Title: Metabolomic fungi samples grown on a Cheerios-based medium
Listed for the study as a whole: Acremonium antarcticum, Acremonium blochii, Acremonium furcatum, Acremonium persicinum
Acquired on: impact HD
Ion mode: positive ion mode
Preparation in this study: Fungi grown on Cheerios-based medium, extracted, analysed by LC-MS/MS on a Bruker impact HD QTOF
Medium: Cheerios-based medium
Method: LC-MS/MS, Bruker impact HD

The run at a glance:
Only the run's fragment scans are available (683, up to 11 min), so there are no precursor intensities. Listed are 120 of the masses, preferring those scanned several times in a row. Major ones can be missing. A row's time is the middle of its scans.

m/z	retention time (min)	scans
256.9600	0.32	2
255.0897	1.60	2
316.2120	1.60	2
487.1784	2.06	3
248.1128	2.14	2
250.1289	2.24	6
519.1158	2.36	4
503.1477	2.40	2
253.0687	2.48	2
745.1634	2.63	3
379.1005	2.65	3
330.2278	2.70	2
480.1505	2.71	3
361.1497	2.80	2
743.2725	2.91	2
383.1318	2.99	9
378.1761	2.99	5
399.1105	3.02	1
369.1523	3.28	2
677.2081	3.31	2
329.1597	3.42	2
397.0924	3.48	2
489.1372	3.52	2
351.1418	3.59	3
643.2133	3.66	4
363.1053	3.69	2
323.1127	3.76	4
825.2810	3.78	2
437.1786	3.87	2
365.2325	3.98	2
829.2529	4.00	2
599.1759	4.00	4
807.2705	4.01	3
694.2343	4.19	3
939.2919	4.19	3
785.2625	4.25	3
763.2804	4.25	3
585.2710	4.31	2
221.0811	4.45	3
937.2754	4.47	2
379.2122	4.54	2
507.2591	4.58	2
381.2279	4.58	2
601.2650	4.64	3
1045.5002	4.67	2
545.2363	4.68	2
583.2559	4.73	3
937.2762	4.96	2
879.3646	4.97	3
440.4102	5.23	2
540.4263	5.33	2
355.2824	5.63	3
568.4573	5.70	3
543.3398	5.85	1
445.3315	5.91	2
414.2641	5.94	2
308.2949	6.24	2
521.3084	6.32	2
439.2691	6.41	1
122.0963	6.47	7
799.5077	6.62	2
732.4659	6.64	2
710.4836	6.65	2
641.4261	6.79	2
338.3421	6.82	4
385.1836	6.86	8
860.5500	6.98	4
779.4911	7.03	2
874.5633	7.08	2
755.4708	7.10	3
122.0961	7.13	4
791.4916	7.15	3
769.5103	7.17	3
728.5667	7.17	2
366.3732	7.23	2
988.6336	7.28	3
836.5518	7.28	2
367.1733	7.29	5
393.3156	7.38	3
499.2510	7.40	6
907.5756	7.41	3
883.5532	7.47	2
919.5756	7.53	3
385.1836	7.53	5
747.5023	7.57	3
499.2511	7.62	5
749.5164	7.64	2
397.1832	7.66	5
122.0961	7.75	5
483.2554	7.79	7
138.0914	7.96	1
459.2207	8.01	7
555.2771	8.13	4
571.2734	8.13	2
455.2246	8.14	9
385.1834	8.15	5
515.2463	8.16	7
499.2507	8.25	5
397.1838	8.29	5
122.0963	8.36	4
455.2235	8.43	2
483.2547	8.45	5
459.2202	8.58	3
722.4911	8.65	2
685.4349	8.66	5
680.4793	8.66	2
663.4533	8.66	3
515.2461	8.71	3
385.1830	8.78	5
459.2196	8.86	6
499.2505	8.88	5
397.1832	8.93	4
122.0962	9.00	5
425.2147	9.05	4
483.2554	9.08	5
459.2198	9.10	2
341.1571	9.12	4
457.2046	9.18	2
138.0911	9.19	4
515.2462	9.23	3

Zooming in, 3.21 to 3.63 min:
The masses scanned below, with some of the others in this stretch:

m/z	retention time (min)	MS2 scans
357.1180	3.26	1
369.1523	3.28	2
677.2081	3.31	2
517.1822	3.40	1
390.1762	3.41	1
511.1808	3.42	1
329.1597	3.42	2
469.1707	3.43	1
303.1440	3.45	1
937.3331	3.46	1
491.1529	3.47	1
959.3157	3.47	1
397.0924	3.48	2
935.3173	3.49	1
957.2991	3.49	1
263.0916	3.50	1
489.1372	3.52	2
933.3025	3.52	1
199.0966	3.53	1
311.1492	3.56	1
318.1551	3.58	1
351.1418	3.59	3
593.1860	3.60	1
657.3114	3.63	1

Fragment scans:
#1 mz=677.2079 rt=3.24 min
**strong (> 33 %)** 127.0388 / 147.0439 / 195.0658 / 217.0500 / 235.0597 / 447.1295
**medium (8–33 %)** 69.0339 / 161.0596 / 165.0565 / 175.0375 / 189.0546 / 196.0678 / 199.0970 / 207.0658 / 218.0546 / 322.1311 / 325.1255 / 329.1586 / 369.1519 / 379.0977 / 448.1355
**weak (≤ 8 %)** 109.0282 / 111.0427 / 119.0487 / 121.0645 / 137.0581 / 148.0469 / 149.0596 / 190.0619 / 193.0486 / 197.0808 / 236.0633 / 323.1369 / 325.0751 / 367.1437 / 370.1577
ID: Tentative composition C32H37O16+. Estimated probability 0.79.
Peak assignments:
- 69.0339 C4H5O+
- 109.0282 C6H5O2+
- 111.0427 C6H7O2+
- 119.0487 C8H7O+
- 121.0645 C8H9O+
- 127.0388 C6H7O3+
- 137.0581 C8H9O2+
- 147.0439 C9H7O2+
- 149.0596 C9H9O2+
- 161.0596 C10H9O2+
- 175.0375 C10H7O3+
- 189.0546 C11H9O3+
- 193.0486 C10H9O4+
- 195.0658 C10H11O4+
- 197.0808 C10H13O4+
- 199.0970 C10H15O4+
- 207.0658 C11H11O4+
- 217.0500 C12H9O4+
- 235.0597 C12H11O5+
- 325.0751 C11H17O11+
- 325.1255 C16H21O7+
- 329.1586 C16H25O7+
- 369.1519 C18H25O8+
- 447.1295 C22H23O10+

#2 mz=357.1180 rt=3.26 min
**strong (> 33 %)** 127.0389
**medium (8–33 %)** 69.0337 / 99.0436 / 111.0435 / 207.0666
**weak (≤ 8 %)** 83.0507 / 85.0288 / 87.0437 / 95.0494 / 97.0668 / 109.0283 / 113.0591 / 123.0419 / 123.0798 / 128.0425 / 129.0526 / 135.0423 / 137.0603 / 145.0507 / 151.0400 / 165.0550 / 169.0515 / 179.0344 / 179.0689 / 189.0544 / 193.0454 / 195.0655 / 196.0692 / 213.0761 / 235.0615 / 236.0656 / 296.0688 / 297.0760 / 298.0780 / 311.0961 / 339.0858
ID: Likely formula C16H20O9 ([M+H]+, ion C16H21O9+). Estimated probability 0.81.
Peak assignments:
- 69.0337 C4H5O+
- 99.0436 C5H7O2+
- 111.0435 C6H7O2+
- 127.0389 C6H7O3+
- 195.0655 C10H11O4+

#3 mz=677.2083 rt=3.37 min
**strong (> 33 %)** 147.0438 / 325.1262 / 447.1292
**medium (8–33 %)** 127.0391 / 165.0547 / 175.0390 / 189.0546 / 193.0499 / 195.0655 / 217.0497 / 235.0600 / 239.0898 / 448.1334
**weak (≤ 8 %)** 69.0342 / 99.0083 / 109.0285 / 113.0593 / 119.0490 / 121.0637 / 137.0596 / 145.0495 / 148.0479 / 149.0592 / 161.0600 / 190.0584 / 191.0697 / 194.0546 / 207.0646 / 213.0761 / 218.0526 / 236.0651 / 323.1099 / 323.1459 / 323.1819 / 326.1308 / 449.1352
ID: Tentative composition C32H37O16+. Estimated probability 0.79.
Peak assignments:
- 69.0342 C4H5O+
- 127.0391 C6H7O3+
- 147.0438 C9H7O2+
- 149.0592 C9H9O2+
- 161.0600 C10H9O2+
- 165.0547 C9H9O3+
- 175.0390 C10H7O3+
- 189.0546 C11H9O3+
- 191.0697 C11H11O3+
- 193.0499 C10H9O4+
- 195.0655 C10H11O4+
- 217.0497 C12H9O4+
- 235.0600 C12H11O5+
- 239.0898 C12H15O5+
- 325.1262 C16H21O7+
- 447.1292 C22H23O10+

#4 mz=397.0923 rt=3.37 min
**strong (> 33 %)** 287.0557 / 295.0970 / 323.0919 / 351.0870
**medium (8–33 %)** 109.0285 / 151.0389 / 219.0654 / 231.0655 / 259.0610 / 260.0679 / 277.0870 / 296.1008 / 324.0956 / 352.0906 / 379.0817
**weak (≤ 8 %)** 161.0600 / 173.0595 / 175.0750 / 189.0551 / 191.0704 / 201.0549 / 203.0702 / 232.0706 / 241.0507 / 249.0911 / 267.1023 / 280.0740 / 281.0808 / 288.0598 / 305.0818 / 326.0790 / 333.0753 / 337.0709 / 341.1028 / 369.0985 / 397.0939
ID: The ion is C21H17O8+. Estimated probability 0.99.
Peak assignments:
- 109.0285 C6H5O2+
- 151.0389 C8H7O3+
- 161.0600 C10H9O2+
- 173.0595 C11H9O2+
- 175.0750 C11H11O2+
- 189.0551 C11H9O3+
- 191.0704 C11H11O3+
- 201.0549 C12H9O3+
- 203.0702 C12H11O3+
- 219.0654 C12H11O4+
- 231.0655 C13H11O4+
- 241.0507 C14H9O4+
- 249.0911 C17H13O2+
- 259.0610 C14H11O5+
- 267.1023 C17H15O3+
- 277.0870 C18H13O3+
- 281.0808 C17H13O4+
- 287.0557 C15H11O6+
- 295.0970 C18H15O4+
- 305.0818 C19H13O4+ (loss of C2H4O4)
- 323.0919 C19H15O5+ (loss of C2H2O3)
- 333.0753 C20H13O5+ (loss of CH2O2 + H2O)
- 337.0709 C19H13O6+ (loss of C2H4O2)
- 341.1028 C19H17O6+ (loss of C2O2)
- 351.0870 C20H15O6+ (loss of CH2O2)
- 369.0985 C20H17O7+ (loss of CO)
- 379.0817 C21H15O7+ (loss of H2O)
- 397.0939 C21H17O8+ (precursor)

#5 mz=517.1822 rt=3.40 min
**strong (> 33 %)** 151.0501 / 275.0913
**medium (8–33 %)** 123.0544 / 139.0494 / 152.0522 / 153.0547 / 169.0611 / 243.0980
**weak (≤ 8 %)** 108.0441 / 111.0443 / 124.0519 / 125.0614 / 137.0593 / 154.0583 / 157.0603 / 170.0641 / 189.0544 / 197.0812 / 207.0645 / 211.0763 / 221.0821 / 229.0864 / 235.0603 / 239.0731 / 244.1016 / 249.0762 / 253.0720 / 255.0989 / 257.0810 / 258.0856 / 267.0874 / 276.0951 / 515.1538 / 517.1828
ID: Ranked ion formulas (unconfirmed): C25H29N2O10+, score 0.10.

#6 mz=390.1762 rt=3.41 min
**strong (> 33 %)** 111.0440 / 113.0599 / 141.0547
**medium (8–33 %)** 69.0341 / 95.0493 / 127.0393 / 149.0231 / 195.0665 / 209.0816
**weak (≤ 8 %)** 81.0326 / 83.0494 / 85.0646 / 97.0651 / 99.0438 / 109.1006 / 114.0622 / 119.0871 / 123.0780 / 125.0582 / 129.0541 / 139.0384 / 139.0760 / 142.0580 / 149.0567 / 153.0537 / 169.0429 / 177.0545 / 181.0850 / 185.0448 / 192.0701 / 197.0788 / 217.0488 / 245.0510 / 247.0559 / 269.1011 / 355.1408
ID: Ranked ion formulas (unconfirmed): C17H28NO9+, score 0.72. Top candidate: [M+NH4]+ of C17H24O9. If C17H28NO9+: assigned ions: 355.1408 C17H23O8+, 269.1011 C13H17O6+, 209.0816 C11H13O4+, 197.0788 C10H13O4+, 185.0448 C8H9O5+, 181.0850 C10H13O3+, 153.0537 C8H9O3+, 149.0231 C8H5O3+, 141.0547 C7H9O3+, 139.0760 C8H11O2+, 139.0384 C7H7O3+, 127.0393 C6H7O3+, 125.0582 C7H9O2+, 113.0599 C6H9O2+, 111.0440 C6H7O2+, 99.0438 C5H7O2+, 95.0493 C6H7O+, 81.0326 C5H5O+, 69.0341 C4H5O+.

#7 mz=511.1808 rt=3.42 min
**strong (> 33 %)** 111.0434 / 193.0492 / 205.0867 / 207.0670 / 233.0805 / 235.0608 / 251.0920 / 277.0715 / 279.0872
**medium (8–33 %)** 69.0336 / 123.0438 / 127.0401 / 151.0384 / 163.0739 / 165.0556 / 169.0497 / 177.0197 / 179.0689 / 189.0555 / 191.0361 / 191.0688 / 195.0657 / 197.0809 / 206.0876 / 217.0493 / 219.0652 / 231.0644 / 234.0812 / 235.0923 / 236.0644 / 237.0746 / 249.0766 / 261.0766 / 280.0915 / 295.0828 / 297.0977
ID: Tentative composition C24H31O12+. Estimated probability 0.81.
Peak assignments:
- 69.0336 C4H5O+
- 111.0434 C6H7O2+
- 151.0384 C8H7O3+
- 163.0739 C10H11O2+
- 165.0556 C9H9O3+
- 169.0497 C8H9O4+
- 179.0689 C10H11O3+
- 189.0555 C11H9O3+
- 191.0688 C11H11O3+
- 193.0492 C10H9O4+
- 195.0657 C10H11O4+
- 197.0809 C10H13O4+
- 205.0867 C12H13O3+
- 217.0493 C12H9O4+
- 219.0652 C12H11O4+
- 231.0644 C13H11O4+
- 233.0805 C13H13O4+
- 235.0608 C12H11O5+
- 237.0746 C12H13O5+
- 249.0766 C13H13O5+
- 251.0920 C13H15O5+
- 261.0766 C14H13O5+
- 277.0715 C14H13O6+
- 279.0872 C14H15O6+
- 295.0828 C14H15O7+
- 297.0977 C14H17O7+

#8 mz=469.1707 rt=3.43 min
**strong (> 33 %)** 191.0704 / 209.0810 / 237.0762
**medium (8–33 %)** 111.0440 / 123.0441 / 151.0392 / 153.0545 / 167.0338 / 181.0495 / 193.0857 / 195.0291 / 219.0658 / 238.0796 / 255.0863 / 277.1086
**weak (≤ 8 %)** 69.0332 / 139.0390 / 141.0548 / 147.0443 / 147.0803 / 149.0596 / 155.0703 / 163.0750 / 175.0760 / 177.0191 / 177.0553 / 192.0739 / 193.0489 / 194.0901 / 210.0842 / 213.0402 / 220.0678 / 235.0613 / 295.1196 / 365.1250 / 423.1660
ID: Likely formula C22H28O11 ([M+H]+, ion C22H29O11+). Estimated probability 0.84.
Peak assignments:
- 111.0440 C6H7O2+
- 141.0548 C7H9O3+
- 149.0596 C9H9O2+
- 151.0392 C8H7O3+
- 153.0545 C8H9O3+
- 163.0750 C10H11O2+
- 167.0338 C8H7O4+
- 177.0553 C10H9O3+
- 181.0495 C9H9O4+
- 191.0704 C11H11O3+
- 193.0489 C10H9O4+
- 193.0857 C11H13O3+
- 195.0291 C9H7O5+
- 209.0810 C11H13O4+
- 219.0658 C12H11O4+
- 235.0613 C12H11O5+
- 237.0762 C12H13O5+
- 255.0863 C12H15O6+
- 277.1086 C15H17O5+

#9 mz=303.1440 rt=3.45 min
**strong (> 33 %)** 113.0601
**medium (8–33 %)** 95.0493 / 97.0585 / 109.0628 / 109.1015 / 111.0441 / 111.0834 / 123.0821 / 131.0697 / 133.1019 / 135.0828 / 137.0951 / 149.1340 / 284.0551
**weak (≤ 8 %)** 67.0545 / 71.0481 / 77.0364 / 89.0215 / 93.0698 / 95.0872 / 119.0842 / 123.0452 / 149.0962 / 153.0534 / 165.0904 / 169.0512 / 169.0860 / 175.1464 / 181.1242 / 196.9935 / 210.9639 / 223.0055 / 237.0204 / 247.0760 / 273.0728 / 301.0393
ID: Tentative composition C14H23O7+. Estimated probability 0.61.
Peak assignments:
- 67.0545 C5H7+
- 71.0481 C4H7O+
- 93.0698 C7H9+
- 95.0493 C6H7O+
- 109.1015 C8H13+
- 111.0441 C6H7O2+
- 113.0601 C6H9O2+
- 119.0842 C9H11+
- 131.0697 C6H11O3+
- 133.1019 C10H13+
- 137.0951 C9H13O+
- 149.0962 C10H13O+
- 153.0534 C8H9O3+
- 165.0904 C10H13O2+
- 169.0860 C9H13O3+

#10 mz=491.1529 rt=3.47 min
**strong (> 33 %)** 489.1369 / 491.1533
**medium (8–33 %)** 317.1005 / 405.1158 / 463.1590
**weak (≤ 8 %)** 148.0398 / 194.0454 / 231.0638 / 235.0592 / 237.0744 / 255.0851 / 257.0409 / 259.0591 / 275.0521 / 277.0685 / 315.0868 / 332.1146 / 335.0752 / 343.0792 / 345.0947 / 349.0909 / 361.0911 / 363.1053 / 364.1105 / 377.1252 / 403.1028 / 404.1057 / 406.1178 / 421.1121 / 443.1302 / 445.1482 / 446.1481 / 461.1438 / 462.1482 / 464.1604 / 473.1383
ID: Appears at about the same time as scan 8, and the two masses fit one molecule, C22H28O11, as [M+H]+ there and [M+Na]+ here. That would make the ion C22H28NaO11+.

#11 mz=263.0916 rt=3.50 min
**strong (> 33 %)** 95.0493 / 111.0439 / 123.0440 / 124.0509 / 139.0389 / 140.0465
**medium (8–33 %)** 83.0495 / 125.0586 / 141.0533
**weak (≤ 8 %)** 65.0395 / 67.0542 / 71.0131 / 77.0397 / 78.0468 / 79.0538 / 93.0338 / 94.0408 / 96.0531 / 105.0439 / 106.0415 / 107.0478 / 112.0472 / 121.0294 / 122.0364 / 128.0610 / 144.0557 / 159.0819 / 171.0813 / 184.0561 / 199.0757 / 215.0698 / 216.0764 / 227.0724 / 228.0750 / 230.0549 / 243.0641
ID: Likely formula C14H14O5 ([M+H]+, ion C14H15O5+). Estimated probability 1.00. Class: Benzene and substituted derivatives.
Peak assignments:
- 71.0131 C3H3O2+
- 83.0495 C5H7O+
- 95.0493 C6H7O+
- 107.0478 C7H7O+
- 111.0439 C6H7O2+
- 125.0586 C7H9O2+
- 139.0389 C7H7O3+
- 141.0533 C7H9O3+
- 199.0757 C13H11O2+ (loss of CH2O2 + H2O)
- 215.0698 C13H11O3+ (loss of CH4O2)

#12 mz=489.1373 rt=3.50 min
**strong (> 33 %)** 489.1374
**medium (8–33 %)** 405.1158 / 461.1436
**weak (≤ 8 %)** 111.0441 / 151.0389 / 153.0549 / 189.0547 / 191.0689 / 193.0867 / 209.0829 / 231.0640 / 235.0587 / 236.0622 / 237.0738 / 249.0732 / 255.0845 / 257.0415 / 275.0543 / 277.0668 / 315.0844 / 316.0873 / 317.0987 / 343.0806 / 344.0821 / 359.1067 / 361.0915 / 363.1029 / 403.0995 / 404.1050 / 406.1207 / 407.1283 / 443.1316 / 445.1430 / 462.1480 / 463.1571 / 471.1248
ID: Tentative composition C22H26NaO11+. Estimated probability 0.51.
Peak assignments:
- 111.0441 C6H7O2+
- 151.0389 C8H7O3+
- 153.0549 C8H9O3+
- 189.0547 C11H9O3+
- 193.0867 C11H13O3+
- 257.0415 C12H10NaO5+
- 275.0543 C14H11O6+
- 277.0668 C12H14NaO6+
- 359.1067 C17H20NaO7+
- 363.1029 C16H20NaO8+
- 407.1283 C18H24NaO9+ (loss of C4H2O2)
- 443.1316 C21H24NaO9+ (loss of CH2O2)
- 445.1430 C21H26NaO9+ (loss of CO2)
- 461.1436 C21H26NaO10+ (loss of CO)
- 471.1248 C22H24NaO10+ (loss of H2O)
- 489.1374 C22H26NaO11+ (precursor)

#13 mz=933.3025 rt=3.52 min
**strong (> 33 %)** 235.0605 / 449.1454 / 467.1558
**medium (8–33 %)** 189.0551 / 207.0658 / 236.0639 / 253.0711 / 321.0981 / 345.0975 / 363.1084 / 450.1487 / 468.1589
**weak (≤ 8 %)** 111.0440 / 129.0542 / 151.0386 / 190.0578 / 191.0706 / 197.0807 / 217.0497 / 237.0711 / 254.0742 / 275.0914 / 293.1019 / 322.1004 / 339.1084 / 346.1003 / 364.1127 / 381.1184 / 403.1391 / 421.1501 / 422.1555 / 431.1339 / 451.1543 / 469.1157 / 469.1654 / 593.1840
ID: Tentative composition C44H53O22+. Estimated probability 0.58.
Peak assignments:
- 111.0440 C6H7O2+
- 189.0551 C11H9O3+
- 191.0706 C11H11O3+
- 197.0807 C10H13O4+
- 207.0658 C11H11O4+
- 235.0605 C12H11O5+
- 253.0711 C12H13O6+
- 321.0981 C16H17O7+
- 339.1084 C16H19O8+
- 345.0975 C18H17O7+
- 363.1084 C18H19O8+
- 421.1501 C21H25O9+
- 431.1339 C22H23O9+

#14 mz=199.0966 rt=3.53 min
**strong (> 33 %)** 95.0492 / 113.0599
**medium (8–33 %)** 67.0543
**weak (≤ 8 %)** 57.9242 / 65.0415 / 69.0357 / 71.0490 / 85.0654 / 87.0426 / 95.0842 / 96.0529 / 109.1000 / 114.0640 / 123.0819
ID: Likely formula C10H14O4 ([M+H]+, ion C10H15O4+). Estimated probability 0.79.
Peak assignments:
- 67.0543 C5H7+
- 71.0490 C4H7O+
- 95.0492 C6H7O+
- 113.0599 C6H9O2+ (loss of C4H6O2)

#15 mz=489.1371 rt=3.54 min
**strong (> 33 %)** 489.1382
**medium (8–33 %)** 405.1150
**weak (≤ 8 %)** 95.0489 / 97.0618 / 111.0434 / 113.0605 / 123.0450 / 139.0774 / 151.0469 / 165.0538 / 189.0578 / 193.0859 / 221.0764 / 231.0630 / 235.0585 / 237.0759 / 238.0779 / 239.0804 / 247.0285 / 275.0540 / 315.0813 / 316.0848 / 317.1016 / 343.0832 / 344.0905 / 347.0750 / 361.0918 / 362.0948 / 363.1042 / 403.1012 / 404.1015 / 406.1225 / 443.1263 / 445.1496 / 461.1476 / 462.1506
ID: Tentative composition C22H26NaO11+. Estimated probability 0.51.
Peak assignments:
- 95.0489 C6H7O+
- 97.0618 C4H10NaO+
- 111.0434 C6H7O2+
- 113.0605 C6H9O2+
- 165.0538 C9H9O3+
- 193.0859 C11H13O3+
- 221.0764 C10H14NaO4+
- 237.0759 C12H13O5+
- 315.0813 C15H16NaO6+
- 317.1016 C17H17O6+
- 343.0832 C18H15O7+
- 361.0918 C18H17O8+
- 445.1496 C21H26NaO9+ (loss of CO2)
- 489.1382 C22H26NaO11+ (precursor)

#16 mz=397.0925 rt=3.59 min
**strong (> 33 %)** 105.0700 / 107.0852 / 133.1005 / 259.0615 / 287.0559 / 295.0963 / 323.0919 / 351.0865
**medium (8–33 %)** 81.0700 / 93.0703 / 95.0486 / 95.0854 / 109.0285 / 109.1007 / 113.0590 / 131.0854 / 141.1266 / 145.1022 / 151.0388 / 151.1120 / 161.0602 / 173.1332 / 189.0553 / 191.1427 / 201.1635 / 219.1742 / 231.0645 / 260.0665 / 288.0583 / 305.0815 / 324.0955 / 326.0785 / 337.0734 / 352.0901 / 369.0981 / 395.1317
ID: Likely formula C21H16O8 ([M+H]+, ion C21H17O8+). Estimated probability 0.79.
Peak assignments:
- 81.0700 C6H9+
- 93.0703 C7H9+
- 95.0486 C6H7O+
- 105.0700 C8H9+
- 109.0285 C6H5O2+
- 113.0590 C6H9O2+
- 131.0854 C10H11+
- 151.0388 C8H7O3+
- 161.0602 C10H9O2+
- 189.0553 C11H9O3+
- 231.0645 C13H11O4+
- 259.0615 C14H11O5+
- 287.0559 C15H11O6+
- 295.0963 C18H15O4+
- 305.0815 C19H13O4+ (loss of C2H4O4)
- 323.0919 C19H15O5+ (loss of C2H2O3)
- 351.0865 C20H15O6+ (loss of CH2O2)
- 369.0981 C20H17O7+ (loss of CO)
Candidates for C21H16O8 [M+H]+, with the chance of each:
- 0.20 CC1=CC(=O)C2(O)C(=O)C3=C(O)C(=O)C4=C(Oc5cc(C)cc(O)c5O4)C3(C)C12
- 0.80 none of these

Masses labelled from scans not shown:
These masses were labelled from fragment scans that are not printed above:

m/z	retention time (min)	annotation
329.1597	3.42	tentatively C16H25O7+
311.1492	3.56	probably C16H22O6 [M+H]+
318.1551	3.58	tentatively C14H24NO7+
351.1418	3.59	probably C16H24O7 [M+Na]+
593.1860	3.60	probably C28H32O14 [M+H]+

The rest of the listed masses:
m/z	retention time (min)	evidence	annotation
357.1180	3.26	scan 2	probably C16H20O9 [M+H]+
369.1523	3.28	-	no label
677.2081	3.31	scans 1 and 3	tentatively C32H37O16+
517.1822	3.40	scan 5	no label
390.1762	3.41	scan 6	no label
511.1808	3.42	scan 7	tentatively C24H31O12+
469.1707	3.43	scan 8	probably C22H28O11 [M+H]+
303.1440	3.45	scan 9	tentatively C14H23O7+
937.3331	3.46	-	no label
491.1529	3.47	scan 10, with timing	probably [M+Na]+ of the molecule that gives 469.1707 (C22H28O11)
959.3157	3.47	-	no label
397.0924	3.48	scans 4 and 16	probably C21H16O8 [M+H]+
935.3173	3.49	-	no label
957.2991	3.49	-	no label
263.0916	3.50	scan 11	probably C14H14O5 [M+H]+
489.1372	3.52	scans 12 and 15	tentatively C22H26NaO11+
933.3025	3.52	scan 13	tentatively C44H53O22+
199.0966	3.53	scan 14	probably C10H14O4 [M+H]+
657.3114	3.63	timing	probably [2M+H]+ of the molecule that gives 351.1418 (C16H24O7)

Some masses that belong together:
- At 3.43 min, 2 masses probably come from one molecule, C22H28O11: 469.1707 [M+H]+ and 491.1529 [M+Na]+.
- At 3.59 min, 2 masses probably come from one molecule, C16H24O7: 351.1418 [M+Na]+ and 657.3114 [2M+H]+.